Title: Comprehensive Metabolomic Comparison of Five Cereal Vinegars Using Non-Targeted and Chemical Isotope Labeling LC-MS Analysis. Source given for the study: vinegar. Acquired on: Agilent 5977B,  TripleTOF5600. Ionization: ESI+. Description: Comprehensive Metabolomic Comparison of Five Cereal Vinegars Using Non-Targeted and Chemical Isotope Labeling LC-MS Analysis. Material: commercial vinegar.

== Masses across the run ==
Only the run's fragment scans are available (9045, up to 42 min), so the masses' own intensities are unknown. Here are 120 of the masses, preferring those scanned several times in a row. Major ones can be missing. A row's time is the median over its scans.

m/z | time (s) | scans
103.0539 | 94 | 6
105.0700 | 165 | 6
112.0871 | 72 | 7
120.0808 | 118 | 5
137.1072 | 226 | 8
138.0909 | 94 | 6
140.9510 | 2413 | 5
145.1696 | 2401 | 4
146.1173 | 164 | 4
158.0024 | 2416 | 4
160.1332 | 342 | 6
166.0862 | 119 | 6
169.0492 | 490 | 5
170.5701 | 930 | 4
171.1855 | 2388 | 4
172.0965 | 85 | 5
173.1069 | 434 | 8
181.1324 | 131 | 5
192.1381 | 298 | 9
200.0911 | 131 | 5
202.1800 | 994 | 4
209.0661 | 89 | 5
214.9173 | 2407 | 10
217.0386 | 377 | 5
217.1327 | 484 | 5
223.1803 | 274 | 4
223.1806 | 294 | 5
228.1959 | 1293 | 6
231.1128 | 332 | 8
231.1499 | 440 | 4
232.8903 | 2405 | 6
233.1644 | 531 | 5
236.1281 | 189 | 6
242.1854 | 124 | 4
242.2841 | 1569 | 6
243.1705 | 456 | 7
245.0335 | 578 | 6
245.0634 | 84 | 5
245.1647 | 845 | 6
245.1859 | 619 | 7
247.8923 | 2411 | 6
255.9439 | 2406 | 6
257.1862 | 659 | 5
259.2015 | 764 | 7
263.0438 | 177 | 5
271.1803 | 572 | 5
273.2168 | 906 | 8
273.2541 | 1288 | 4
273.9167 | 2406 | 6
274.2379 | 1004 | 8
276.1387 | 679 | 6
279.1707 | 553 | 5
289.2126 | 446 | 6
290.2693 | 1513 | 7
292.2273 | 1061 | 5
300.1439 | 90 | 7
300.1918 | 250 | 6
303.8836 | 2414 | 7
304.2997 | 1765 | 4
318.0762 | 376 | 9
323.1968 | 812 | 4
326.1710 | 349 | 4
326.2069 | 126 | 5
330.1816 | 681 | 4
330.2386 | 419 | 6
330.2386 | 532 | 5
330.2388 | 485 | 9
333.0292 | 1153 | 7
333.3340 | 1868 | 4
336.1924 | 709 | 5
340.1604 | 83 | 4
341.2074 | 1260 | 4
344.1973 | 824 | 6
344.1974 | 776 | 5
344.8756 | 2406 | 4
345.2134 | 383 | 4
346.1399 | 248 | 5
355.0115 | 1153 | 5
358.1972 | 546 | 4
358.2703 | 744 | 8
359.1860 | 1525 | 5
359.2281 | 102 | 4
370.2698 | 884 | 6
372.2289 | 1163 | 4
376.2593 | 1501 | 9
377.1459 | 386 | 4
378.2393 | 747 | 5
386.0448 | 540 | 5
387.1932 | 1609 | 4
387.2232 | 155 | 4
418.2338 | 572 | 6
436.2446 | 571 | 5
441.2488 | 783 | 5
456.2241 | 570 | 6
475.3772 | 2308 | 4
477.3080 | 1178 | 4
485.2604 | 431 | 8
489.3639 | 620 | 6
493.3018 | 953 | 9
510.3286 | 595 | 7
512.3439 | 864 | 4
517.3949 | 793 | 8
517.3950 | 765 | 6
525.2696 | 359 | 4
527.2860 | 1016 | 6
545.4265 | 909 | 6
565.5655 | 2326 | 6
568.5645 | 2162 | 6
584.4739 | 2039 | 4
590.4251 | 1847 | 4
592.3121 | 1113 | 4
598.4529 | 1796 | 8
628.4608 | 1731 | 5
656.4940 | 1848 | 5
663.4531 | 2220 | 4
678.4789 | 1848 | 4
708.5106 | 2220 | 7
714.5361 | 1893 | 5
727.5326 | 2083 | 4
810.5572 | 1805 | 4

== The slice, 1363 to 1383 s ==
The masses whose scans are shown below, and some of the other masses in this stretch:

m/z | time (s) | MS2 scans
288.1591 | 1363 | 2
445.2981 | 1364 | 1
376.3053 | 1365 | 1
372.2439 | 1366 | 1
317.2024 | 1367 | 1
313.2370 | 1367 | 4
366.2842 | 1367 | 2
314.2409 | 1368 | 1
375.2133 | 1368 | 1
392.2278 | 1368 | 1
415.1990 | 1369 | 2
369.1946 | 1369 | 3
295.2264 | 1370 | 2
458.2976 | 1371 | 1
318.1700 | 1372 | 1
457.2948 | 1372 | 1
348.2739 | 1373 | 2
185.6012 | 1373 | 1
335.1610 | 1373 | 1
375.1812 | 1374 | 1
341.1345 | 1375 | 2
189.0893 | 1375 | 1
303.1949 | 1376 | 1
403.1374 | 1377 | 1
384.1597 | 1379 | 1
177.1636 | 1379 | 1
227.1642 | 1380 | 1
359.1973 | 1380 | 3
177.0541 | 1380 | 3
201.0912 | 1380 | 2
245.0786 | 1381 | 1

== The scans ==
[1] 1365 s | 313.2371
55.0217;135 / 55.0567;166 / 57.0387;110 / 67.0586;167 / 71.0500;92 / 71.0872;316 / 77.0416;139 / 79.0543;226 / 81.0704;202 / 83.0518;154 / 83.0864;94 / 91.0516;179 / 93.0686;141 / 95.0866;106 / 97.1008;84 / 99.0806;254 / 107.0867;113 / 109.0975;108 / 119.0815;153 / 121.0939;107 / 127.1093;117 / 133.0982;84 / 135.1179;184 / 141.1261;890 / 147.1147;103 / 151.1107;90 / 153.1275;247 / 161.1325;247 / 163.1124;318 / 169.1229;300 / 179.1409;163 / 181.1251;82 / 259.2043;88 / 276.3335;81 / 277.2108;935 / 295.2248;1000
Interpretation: Ion formula probably C18H33O4+. A better scan would help confirm this.

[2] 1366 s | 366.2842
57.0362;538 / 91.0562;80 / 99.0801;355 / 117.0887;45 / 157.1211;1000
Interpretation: Ion formula probably C18H40NO6+. This ion alone may not settle the call.

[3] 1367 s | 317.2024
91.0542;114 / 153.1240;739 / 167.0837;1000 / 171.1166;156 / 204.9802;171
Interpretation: Low-mass fragments fit 171.1166 C13H15+, 91.0542 C7H7+.

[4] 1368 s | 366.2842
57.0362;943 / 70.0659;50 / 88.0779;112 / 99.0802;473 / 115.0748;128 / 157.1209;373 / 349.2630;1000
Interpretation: Ion formula probably C18H40NO6+. This ion alone may not settle the call.

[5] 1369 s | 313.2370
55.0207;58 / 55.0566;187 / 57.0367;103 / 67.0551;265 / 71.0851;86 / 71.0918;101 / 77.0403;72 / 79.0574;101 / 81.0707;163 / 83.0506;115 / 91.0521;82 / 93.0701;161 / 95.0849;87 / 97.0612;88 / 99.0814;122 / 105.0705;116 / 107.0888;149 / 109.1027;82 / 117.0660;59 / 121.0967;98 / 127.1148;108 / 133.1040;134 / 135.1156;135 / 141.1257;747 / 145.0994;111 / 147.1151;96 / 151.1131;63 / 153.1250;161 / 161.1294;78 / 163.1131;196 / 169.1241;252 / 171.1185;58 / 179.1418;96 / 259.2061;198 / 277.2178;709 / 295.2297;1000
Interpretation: Ion formula C18H33O4+; adduct and structure open. This ion alone may not settle the call.

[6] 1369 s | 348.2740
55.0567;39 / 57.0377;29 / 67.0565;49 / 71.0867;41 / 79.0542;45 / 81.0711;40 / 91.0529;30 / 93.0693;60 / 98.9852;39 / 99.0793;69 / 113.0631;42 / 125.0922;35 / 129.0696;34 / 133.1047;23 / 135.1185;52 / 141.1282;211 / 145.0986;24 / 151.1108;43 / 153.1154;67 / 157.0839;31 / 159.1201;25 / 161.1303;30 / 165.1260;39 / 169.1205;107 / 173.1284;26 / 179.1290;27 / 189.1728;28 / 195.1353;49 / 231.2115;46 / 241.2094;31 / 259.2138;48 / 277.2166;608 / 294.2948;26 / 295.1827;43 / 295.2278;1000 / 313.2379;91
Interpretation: Ion formula probably C18H38NO5+.
Peak assignments:
313.2379: C18H33O4+
295.2278: C18H31O3+
277.2166: C18H29O2+
231.2115: C17H27+
141.1282: C9H17O+
93.0693: C7H9+
79.0542: C6H7+
71.0867: C5H11+

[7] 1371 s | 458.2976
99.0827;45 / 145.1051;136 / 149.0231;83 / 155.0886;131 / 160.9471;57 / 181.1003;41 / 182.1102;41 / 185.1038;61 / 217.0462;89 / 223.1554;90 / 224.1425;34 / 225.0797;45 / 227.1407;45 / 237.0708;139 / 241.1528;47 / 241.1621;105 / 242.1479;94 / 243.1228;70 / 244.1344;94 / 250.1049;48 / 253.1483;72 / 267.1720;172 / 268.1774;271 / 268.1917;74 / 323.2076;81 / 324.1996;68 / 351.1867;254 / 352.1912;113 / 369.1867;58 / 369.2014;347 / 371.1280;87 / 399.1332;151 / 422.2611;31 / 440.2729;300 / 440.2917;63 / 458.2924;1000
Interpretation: Unassigned.

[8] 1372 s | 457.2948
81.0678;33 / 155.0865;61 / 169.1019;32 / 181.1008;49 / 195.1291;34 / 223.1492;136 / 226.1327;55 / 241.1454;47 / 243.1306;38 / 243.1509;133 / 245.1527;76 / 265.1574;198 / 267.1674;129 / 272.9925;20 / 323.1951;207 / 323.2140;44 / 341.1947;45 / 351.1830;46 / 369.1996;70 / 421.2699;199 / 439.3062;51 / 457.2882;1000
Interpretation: Low-mass fragments fit 169.1019 C13H13+, 155.0865 C12H11+.

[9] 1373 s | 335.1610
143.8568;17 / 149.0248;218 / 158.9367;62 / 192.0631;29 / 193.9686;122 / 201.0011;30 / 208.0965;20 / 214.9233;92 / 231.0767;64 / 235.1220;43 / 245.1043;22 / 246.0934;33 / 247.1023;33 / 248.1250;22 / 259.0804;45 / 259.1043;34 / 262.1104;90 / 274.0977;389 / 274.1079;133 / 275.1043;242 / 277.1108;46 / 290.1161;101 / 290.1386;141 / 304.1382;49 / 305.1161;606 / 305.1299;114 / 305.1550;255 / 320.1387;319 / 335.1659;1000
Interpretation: No annotation.

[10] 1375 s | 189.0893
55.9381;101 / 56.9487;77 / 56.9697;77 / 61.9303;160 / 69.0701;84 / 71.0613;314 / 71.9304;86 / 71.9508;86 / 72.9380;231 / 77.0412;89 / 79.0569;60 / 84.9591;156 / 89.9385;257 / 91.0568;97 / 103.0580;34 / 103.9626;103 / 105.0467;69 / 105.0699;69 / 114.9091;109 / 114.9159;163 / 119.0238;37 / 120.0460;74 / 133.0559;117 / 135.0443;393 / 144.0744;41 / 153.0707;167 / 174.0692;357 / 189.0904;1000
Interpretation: Low-mass fragments fit 105.0699 C8H9+, 71.0613 C3H7N2+, 69.0701 C5H9+.

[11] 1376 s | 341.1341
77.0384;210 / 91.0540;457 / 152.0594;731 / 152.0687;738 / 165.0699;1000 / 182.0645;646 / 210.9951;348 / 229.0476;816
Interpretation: Low-mass fragments fit 91.0540 C7H7+, 77.0384 C6H5+. Often a marker: 91.0540 (benzyl or tropylium); isomers are possible.

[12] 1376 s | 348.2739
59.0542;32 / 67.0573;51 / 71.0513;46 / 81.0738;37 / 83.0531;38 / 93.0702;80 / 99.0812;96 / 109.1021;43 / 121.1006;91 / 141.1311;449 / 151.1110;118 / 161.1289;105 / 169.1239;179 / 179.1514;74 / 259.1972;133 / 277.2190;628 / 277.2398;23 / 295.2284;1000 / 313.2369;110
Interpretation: Ion formula probably C18H38NO5+.

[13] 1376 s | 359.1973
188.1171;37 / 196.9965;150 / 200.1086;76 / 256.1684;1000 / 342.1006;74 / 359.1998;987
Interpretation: Ion formula probably C20H27N2O4+. This ion alone may not settle the call.
Peak assignments:
359.1998: C20H27N2O4+ (precursor)
256.1684: C17H22NO+
200.1086: C13H14NO+

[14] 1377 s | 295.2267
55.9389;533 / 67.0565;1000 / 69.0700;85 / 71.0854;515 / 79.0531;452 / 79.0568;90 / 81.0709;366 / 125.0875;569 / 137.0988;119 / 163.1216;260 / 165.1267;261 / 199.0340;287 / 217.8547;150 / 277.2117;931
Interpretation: Low-mass fragments fit 81.0709 C6H9+, 71.0854 C5H11+, 69.0700 C5H9+.

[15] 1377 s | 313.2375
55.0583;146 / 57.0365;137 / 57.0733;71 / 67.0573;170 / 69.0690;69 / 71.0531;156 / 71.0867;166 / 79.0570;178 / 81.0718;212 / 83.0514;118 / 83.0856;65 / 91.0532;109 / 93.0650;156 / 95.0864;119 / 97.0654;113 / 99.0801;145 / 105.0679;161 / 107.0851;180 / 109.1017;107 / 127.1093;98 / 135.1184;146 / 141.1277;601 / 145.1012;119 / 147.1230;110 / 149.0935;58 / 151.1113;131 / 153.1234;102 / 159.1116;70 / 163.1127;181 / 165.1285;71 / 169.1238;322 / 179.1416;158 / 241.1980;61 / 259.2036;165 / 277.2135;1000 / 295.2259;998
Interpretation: Ion formula C18H33O4+; adduct and structure open. This ion alone may not settle the call.

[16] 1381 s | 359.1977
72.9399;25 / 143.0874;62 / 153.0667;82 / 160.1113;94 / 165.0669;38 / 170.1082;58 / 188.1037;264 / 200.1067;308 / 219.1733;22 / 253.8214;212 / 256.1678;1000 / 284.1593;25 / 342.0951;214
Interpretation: Tentative formulas, best first: C20H27N2O4+, score 0.14.

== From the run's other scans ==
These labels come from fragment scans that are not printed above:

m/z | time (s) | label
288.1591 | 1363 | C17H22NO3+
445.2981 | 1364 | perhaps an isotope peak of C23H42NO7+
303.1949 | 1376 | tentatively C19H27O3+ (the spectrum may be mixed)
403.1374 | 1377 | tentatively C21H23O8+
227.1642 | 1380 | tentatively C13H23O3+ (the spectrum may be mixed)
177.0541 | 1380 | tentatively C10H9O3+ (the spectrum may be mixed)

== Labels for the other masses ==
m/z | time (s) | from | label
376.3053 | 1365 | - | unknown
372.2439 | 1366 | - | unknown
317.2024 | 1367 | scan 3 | unknown
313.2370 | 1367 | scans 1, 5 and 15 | tentatively C18H33O4+
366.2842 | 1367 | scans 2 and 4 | tentatively C18H40NO6+, in a PEG-type series, so probably a contaminant
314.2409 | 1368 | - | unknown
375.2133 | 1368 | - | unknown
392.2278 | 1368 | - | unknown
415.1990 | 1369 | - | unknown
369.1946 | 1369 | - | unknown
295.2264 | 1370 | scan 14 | unknown
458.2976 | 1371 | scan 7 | unknown
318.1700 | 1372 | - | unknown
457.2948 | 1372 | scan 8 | unknown
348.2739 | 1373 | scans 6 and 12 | tentatively C18H38NO5+
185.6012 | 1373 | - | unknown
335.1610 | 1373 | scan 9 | unknown
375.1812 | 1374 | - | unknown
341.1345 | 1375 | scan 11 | unknown
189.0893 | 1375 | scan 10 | unknown
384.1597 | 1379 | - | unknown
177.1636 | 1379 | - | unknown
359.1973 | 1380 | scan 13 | tentatively C20H27N2O4+
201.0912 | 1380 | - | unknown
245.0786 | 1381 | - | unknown